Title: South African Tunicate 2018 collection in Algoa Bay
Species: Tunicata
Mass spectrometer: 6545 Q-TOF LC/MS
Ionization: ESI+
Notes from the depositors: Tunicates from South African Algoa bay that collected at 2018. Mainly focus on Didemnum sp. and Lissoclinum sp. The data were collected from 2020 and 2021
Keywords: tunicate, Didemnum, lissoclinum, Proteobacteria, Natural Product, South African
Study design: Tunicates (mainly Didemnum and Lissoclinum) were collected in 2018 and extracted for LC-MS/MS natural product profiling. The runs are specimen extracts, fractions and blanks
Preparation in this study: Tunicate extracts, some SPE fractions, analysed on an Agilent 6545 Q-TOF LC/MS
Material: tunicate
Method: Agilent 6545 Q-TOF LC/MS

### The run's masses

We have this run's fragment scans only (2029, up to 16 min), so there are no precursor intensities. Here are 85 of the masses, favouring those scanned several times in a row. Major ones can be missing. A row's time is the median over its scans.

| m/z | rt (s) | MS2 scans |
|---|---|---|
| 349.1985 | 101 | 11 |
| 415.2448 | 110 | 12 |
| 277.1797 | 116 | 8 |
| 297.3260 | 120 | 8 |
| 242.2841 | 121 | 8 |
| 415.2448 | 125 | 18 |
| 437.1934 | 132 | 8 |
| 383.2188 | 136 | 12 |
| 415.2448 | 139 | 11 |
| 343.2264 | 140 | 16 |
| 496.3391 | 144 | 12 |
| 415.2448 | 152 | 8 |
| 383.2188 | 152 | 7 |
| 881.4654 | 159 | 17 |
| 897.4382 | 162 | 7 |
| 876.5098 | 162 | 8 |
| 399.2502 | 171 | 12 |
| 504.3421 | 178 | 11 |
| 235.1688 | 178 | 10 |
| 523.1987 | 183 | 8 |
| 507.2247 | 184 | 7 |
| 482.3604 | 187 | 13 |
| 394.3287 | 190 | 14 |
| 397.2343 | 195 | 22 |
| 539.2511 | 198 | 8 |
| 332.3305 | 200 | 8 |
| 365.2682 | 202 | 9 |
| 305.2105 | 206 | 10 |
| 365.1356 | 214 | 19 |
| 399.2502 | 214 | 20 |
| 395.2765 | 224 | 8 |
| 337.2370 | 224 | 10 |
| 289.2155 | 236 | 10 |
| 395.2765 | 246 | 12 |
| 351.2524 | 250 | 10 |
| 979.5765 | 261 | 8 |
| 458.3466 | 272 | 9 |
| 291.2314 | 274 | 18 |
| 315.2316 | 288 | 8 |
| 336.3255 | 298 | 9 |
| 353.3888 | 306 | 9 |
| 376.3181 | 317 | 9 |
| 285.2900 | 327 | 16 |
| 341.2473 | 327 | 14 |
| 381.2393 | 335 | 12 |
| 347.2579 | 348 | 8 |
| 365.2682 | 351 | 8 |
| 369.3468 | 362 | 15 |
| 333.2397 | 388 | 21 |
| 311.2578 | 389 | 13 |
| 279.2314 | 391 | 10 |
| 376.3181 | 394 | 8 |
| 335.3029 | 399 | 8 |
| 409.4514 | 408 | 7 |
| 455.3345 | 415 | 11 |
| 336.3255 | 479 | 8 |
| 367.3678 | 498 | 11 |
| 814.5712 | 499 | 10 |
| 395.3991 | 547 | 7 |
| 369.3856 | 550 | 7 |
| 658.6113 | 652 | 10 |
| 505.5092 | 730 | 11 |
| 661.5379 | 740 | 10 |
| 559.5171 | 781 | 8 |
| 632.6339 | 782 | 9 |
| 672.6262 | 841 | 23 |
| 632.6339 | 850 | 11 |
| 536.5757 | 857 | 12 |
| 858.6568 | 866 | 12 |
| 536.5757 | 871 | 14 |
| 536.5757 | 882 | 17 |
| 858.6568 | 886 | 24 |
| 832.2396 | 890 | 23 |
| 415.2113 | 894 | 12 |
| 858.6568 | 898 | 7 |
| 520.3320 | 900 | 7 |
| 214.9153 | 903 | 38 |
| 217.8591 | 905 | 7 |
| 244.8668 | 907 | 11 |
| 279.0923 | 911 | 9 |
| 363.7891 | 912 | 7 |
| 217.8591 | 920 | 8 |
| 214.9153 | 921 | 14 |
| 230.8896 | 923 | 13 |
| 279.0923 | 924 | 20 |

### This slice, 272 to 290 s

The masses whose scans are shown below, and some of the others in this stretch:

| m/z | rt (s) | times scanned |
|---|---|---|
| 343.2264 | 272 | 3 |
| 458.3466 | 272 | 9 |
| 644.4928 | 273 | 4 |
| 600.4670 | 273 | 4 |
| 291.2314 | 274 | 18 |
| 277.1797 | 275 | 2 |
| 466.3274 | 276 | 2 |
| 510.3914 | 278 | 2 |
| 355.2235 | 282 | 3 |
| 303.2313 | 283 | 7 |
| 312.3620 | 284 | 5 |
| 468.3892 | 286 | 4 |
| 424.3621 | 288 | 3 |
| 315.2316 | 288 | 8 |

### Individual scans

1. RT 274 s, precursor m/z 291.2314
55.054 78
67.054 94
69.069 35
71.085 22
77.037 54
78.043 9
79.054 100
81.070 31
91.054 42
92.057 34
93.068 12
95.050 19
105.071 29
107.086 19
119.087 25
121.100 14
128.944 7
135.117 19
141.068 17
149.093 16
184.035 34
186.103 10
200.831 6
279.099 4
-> Ion formula C19H31O2+; adduct and structure open. May be an in-source fragment.
Fragment ions: 141.068: C11H9+; 135.117: C10H15+ loss of C9H16O2; 121.100: C9H13+ loss of C10H18O2; 107.086: C8H11+ loss of C11H20O2; 95.050: C6H7O+ loss of C13H24O; 91.054: C7H7+; 81.070: C6H9+; 79.054: C6H7+; 71.085: C5H11+; 69.069: C5H9+; 67.054: C5H7+; 55.054: C4H7+

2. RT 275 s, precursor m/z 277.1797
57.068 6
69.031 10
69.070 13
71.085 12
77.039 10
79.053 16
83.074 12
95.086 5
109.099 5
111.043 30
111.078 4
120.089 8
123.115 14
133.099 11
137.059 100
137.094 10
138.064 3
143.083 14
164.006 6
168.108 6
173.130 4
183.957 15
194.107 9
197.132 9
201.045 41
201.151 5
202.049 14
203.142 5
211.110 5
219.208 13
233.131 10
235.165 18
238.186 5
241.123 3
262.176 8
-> Ion formula C17H25O3+; adduct and structure open.
Ranked candidates for C17H24O3 [M+H]+: shogaol, CCCCCC=CC(=O)CCc1ccc(O)c(OC)c1: 0.05; 1-(4-hydroxy-3-methoxyphenyl)dec-5-en-4-one, CCCCC=CC(=O)CCCc1ccc(O)c(OC)c1: 0.04; 1-(4-hydroxy-3-methoxyphenyl)dec-7-en-3-one, CCC=CCCCC(=O)CCc1ccc(O)c(OC)c1: 0.03; something else: 0.88
Fragment ions: 211.110: C15H15O+; 203.142: C14H19O+ loss of C3H6O2; 197.132: C15H17+; 137.059: C8H9O2+ loss of C9H16O; 123.115: C9H15+ loss of C8H10O3; 111.043: C6H7O2+ loss of C11H18O; 79.053: C6H7+ loss of C11H18O3; 77.039: C6H5+; 71.085: C5H11+; 69.070: C5H9+

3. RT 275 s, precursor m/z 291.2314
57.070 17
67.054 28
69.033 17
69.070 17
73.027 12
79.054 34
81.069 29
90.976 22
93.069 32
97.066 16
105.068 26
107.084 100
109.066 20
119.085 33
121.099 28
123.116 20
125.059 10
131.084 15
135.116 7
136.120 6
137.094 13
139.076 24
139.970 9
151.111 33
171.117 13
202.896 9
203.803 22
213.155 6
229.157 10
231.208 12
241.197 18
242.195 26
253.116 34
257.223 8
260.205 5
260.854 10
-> Ion formula C19H31O2+; adduct and structure open. May be an in-source fragment.
Fragment ions: 229.157: C16H21O+; 151.111: C10H15O+ loss of C9H16O; 135.116: C10H15+ loss of C9H16O2; 125.059: C7H9O2+ loss of C12H22; 123.116: C9H15+ loss of C10H16O2; 119.085: C9H11+ loss of C10H20O2; 107.084: C8H11+ loss of C11H20O2; 93.069: C7H9+ loss of C12H22O2; 79.054: C6H7+; 69.070: C5H9+; 69.033: C4H5O+; 67.054: C5H7+; 57.070: C4H9+

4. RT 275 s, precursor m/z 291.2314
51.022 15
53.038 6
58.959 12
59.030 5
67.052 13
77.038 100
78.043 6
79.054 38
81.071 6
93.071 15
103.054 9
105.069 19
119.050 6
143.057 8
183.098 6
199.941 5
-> Ion formula C19H31O2+; adduct and structure open. May be an in-source fragment.
Fragment ions: 105.069: C8H9+ loss of C11H22O2; 103.054: C8H7+ loss of C11H24O2; 79.054: C6H7+; 77.038: C6H5+; 53.038: C4H5+; 51.022: C4H3+

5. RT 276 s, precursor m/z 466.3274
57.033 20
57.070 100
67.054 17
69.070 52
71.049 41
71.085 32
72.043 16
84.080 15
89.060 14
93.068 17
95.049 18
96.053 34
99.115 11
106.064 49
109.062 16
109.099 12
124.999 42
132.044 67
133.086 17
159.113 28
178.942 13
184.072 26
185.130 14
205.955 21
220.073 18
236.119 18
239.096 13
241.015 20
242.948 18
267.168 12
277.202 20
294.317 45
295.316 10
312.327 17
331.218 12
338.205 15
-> C23H49NO6P+; most likely C23H48NO6P as [M+H]+. No structure assigned. A better scan would help confirm this.
Fragment ions: 220.073: C8H15NO4P+; 184.072: C5H15NO4P+; 132.044: C8H6NO+; 124.999: C2H6O4P+; 106.064: C7H8N+; 95.049: C6H7O+; 84.080: C5H10N+; 71.085: C5H11+; 71.049: C4H7O+; 69.070: C5H9+; 67.054: C5H7+; 57.070: C4H9+; 57.033: C3H5O+

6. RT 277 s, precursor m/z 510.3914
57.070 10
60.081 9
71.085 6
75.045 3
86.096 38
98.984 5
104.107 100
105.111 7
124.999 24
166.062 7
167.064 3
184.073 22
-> Lipid LPC O-18:0 (C26H56NO6P, [M+H]+), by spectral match. Belongs to ether lysophosphatidylcholine.
Fragment ions: 184.073: C5H15NO4P+; 124.999: C2H6O4P+; 104.107: C5H14NO+; 86.096: C5H12N+; 71.085: C5H11+; 60.081: C3H10N+; 57.070: C4H9+

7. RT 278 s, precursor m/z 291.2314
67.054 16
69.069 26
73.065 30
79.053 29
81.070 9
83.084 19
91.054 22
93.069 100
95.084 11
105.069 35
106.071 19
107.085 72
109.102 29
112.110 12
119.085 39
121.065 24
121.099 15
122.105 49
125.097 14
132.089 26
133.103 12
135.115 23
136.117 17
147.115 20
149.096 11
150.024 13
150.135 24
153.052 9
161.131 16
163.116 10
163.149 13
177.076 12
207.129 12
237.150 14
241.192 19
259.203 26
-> Ion formula C19H31O2+; adduct and structure open.
Ranked candidates for C19H30O2 [M+H]+: 4-Androstenediol, CC12CCC(O)C=C1CCC1C2CCC2(C)C(O)CCC12: 0.19; something else: 0.81
Fragment ions: 149.096: C10H13O+ loss of C9H18O; 121.065: C8H9O+ loss of C11H22O; 119.085: C9H11+ loss of C10H20O2; 109.102: C8H13+ loss of C11H18O2; 107.085: C8H11+ loss of C11H20O2; 105.069: C8H9+ loss of C11H22O2; 93.069: C7H9+ loss of C12H22O2; 91.054: C7H7+; 81.070: C6H9+; 79.053: C6H7+; 73.065: C4H9O+; 69.069: C5H9+; 67.054: C5H7+

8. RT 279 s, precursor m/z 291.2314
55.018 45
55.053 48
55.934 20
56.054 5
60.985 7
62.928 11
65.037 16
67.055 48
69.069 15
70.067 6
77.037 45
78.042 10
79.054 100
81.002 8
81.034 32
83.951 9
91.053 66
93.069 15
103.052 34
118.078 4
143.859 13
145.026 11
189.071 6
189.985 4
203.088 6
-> Ion formula C19H31O2+; adduct and structure open. Class: Fatty Acyls.
Fragment ions: 93.069: C7H9+ loss of C12H22O2; 91.053: C7H7+; 79.054: C6H7+; 69.069: C5H9+; 65.037: C5H5+; 55.053: C4H7+; 55.018: C3H3O+

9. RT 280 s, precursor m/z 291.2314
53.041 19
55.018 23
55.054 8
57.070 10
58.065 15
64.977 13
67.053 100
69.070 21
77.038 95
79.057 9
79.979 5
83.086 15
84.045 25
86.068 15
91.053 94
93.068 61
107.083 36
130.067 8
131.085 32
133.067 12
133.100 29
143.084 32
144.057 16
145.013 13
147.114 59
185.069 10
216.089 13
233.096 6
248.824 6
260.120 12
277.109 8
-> Ion formula C19H31O2+; adduct and structure open.
Ranked candidates for C19H30O2 [M+H]+: 4-Androstenediol, CC12CCC(O)C=C1CCC1C2CCC2(C)C(O)CCC12: 0.24; 17beta-Hydroxy-2alpha-methyl-5alpha-estran-3-one, CC1CC2C(CCC3C2CCC2(C)C(O)CCC32)CC1=O: 0.06; something else: 0.70
Fragment ions: 131.085: C10H11+ loss of C9H20O2; 91.053: C7H7+; 83.086: C6H11+; 77.038: C6H5+; 69.070: C5H9+; 67.053: C5H7+; 57.070: C4H9+; 55.054: C4H7+; 55.018: C3H3O+

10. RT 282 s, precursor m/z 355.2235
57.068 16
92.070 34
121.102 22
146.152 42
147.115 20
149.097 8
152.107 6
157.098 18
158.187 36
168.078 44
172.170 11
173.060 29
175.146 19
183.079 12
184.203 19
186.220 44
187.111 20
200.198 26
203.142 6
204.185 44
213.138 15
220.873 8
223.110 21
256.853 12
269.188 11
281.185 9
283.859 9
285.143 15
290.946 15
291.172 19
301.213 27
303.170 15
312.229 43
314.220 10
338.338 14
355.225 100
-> By mass alone: 172.170 C10H22NO+, 152.107 C9H14NO+, 92.070 C3H10NO2+. No formula scored well. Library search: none.

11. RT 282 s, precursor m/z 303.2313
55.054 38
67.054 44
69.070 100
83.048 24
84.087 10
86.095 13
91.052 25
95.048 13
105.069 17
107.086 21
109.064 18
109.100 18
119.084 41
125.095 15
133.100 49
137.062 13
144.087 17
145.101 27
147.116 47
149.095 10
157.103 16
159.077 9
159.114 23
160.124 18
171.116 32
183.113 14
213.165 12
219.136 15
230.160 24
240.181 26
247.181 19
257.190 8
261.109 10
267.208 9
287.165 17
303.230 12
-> By mass alone: 171.116 C13H15+, 147.116 C11H15+, 145.101 C11H13+, 133.100 C10H13+, 107.086 C8H11+, 105.069 C8H9+, 69.070 C5H9+, 67.054 C5H7+, 55.054 C4H7+. No formula scored well. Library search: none.

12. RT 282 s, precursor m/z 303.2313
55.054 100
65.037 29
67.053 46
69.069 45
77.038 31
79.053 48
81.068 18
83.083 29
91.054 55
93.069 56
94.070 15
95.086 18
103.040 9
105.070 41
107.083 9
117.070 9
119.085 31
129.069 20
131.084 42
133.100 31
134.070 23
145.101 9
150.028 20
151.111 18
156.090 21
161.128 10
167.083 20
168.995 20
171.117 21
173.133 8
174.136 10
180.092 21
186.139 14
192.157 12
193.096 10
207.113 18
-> Ion formula C20H31O2+; adduct and structure open.
Ranked candidates for C20H30O2 [M+H]+: Mibolerone, CC1CC2=CC(=O)CCC2C2CCC3(C)C(CCC3(C)O)C12: 0.32; something else: 0.68
Fragment ions: 186.139: C14H18+•; 173.133: C13H17+ loss of C7H14O2; 151.111: C10H15O+ loss of C10H16O; 145.101: C11H13+ loss of C9H18O2; 133.100: C10H13+ loss of C10H18O2; 129.069: C10H9+ loss of C10H22O2; 119.085: C9H11+ loss of C11H20O2; 117.070: C9H9+ loss of C11H22O2; 105.070: C8H9+ loss of C12H22O2; 93.069: C7H9+; 91.054: C7H7+; 79.053: C6H7+; 77.038: C6H5+; 69.069: C5H9+; 67.053: C5H7+; 65.037: C5H5+; 55.054: C4H7+

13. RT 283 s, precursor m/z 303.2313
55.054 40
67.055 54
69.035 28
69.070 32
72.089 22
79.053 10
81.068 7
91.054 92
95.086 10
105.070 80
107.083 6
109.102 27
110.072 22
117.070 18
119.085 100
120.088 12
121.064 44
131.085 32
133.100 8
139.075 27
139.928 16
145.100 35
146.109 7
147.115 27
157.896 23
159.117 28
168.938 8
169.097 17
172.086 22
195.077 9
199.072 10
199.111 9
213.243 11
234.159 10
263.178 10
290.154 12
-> Ion formula C20H31O2+; adduct and structure open.
Fragment ions: 145.100: C11H13+ loss of C9H18O2; 139.075: C8H11O2+ loss of C12H20; 133.100: C10H13+ loss of C10H18O2; 131.085: C10H11+ loss of C10H20O2; 121.064: C8H9O+ loss of C12H22O; 119.085: C9H11+ loss of C11H20O2; 117.070: C9H9+ loss of C11H22O2; 109.102: C8H13+ loss of C12H18O2; 105.070: C8H9+ loss of C12H22O2; 95.086: C7H11+; 91.054: C7H7+; 79.053: C6H7+; 69.070: C5H9+; 67.055: C5H7+; 55.054: C4H7+

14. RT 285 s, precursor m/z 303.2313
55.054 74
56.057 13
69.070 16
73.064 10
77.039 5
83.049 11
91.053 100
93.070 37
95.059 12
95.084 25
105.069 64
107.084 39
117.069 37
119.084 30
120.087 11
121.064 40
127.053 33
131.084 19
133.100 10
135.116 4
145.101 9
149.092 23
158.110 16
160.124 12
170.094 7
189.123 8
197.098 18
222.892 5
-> Ion formula C20H31O2+; adduct and structure open.
Ranked candidates for C20H30O2 [M+H]+: Stenbolone, CC1=CC2(C)C(CCC3C2CCC2(C)C(O)CCC32)CC1=O: 0.09; Metenolone, CC1=CC(=O)CC2CCC3C4CCC(O)C4(C)CCC3C12C: 0.05; Methyl-1-testosterone, CC12C=CC(=O)CC1CCC1C2CCC2(C)C1CCC2(C)O: 0.03; something else: 0.83
Fragment ions: 160.124: C12H16+•; 145.101: C11H13+ loss of C9H18O2; 135.116: C10H15+ loss of C10H16O2; 121.064: C8H9O+ loss of C12H22O; 119.084: C9H11+ loss of C11H20O2; 117.069: C9H9+ loss of C11H22O2; 107.084: C8H11+ loss of C12H20O2; 105.069: C8H9+ loss of C12H22O2; 95.084: C7H11+; 93.070: C7H9+; 91.053: C7H7+; 83.049: C5H7O+; 77.039: C6H5+; 73.064: C4H9O+; 69.070: C5H9+; 55.054: C4H7+

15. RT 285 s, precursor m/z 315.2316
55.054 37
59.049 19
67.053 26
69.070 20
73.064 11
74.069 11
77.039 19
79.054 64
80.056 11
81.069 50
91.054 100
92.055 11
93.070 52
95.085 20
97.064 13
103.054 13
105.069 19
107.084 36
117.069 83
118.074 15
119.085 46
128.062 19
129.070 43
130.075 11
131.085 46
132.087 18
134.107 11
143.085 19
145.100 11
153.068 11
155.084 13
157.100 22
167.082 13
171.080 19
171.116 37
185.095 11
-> Ion formula C21H31O2+; adduct and structure open.
Fragment ions: 185.095: C13H13O+ loss of C8H18O; 171.116: C13H15+ loss of C8H16O2; 171.080: C12H11O+ loss of C9H20O; 153.068: C12H9+; 145.100: C11H13+ loss of C10H18O2; 143.085: C11H11+ loss of C10H20O2; 131.085: C10H11+ loss of C11H20O2; 129.070: C10H9+ loss of C11H22O2; 128.062: C10H8+•; 119.085: C9H11+ loss of C12H20O2; 117.069: C9H9+ loss of C12H22O2; 105.069: C8H9+; 103.054: C8H7+; 97.064: C6H9O+; 95.085: C7H11+; 93.070: C7H9+; 91.054: C7H7+; 79.054: C6H7+; 77.039: C6H5+; 73.064: C4H9O+; 69.070: C5H9+; 67.053: C5H7+; 59.049: C3H7O+; 55.054: C4H7+

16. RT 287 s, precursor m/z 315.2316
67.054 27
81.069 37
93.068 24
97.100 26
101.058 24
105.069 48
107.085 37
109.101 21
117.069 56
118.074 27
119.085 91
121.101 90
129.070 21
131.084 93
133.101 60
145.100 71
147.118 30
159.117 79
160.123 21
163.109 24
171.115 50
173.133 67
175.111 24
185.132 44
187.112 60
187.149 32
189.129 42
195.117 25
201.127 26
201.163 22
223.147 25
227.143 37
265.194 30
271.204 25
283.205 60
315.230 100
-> Ion formula C21H31O2+; adduct and structure open.
Ranked candidates: 16-Dehydropregnenolone, CC(=O)C1=CCC2C3CC=C4CC(O)CCC4(C)C3CCC12C as [M+H]+: 0.17; CC(=O)OC1CCC2(C)C(=CCC3C4C=CCC4(C)CCC32)C1 as [M+H]+: 0.08; Androstenediol 3-acetate, CC(=O)OC1CCC2(C)C(=CCC3C2CCC2(C)C(O)CCC32)C1 as [M+H-H2O]+: 0.04; CC=C1C(=O)CC2C3CC=C4CC(O)CCC4(C)C3CCC12C as [M+H]+: 0.03; CC(=O)OCC12C=CCC1C1CC=C3CCCCC3(C)C1CC2 as [M+H]+: 0.03; something else: 0.65
Fragment ions: 315.230: C21H31O2+ precursor; 283.205: C20H27O+ loss of CH4O; 271.204: C19H27O+ loss of C2H4O; 265.194: C20H25+; 227.143: C16H19O+ loss of C5H12O; 201.163: C15H21+ loss of C6H10O2; 201.127: C14H17O+ loss of C7H14O; 187.112: C13H15O+ loss of C8H16O; 185.132: C14H17+ loss of C7H14O2; 175.111: C12H15O+ loss of C9H16O; 173.133: C13H17+ loss of C8H14O2; 171.115: C13H15+ loss of C8H16O2; 159.117: C12H15+ loss of C9H16O2; 145.100: C11H13+ loss of C10H18O2; 133.101: C10H13+ loss of C11H18O2; 131.084: C10H11+ loss of C11H20O2; 129.070: C10H9+ loss of C11H22O2; 121.101: C9H13+ loss of C12H18O2; 119.085: C9H11+ loss of C12H20O2; 117.069: C9H9+ loss of C12H22O2; 109.101: C8H13+; 107.085: C8H11+; 105.069: C8H9+; 97.100: C7H13+; 67.054: C5H7+

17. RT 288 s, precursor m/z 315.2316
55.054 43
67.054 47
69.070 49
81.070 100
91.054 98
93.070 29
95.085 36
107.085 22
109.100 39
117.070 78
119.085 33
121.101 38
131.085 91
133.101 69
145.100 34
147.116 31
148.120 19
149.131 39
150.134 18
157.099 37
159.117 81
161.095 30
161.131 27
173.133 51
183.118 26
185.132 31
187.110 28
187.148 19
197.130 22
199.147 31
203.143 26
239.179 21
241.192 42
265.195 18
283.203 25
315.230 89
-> Ion formula C21H31O2+; adduct and structure open.
Fragment ions: 315.230: C21H31O2+ precursor; 265.195: C20H25+; 239.179: C18H23+ loss of C3H8O2; 203.143: C14H19O+ loss of C7H12O; 199.147: C15H19+ loss of C6H12O2; 187.148: C14H19+ loss of C7H12O2; 187.110: C13H15O+ loss of C8H16O; 185.132: C14H17+ loss of C7H14O2; 161.131: C12H17+ loss of C9H14O2; 161.095: C11H13O+ loss of C10H18O; 159.117: C12H15+ loss of C9H16O2; 149.131: C11H17+ loss of C10H14O2; 147.116: C11H15+ loss of C10H16O2; 145.100: C11H13+ loss of C10H18O2; 133.101: C10H13+ loss of C11H18O2; 131.085: C10H11+ loss of C11H20O2; 121.101: C9H13+ loss of C12H18O2; 119.085: C9H11+ loss of C12H20O2; 117.070: C9H9+ loss of C12H22O2; 109.100: C8H13+; 107.085: C8H11+; 95.085: C7H11+; 93.070: C7H9+; 91.054: C7H7+; 81.070: C6H9+; 69.070: C5H9+; 67.054: C5H7+; 55.054: C4H7+

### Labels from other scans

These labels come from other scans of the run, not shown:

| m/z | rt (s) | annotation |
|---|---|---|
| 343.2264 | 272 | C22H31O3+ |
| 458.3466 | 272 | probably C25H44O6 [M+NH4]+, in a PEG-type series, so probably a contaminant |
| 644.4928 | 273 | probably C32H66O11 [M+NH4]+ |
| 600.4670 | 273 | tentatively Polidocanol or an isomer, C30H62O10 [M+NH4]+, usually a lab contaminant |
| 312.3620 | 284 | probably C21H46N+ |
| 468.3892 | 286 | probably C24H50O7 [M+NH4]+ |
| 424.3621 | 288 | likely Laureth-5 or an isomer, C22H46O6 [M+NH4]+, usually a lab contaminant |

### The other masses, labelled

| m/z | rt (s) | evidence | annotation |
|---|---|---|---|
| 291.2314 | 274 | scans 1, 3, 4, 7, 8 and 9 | C19H31O2+ |
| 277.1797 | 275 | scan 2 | C17H25O3+ |
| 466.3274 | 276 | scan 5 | probably C23H48NO6P [M+H]+ |
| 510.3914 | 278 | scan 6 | putatively LPC O-18:0, C26H56NO6P [M+H]+ |
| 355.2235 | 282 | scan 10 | unassigned |
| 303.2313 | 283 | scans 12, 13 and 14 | C20H31O2+ |
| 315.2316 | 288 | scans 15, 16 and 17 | C21H31O2+ |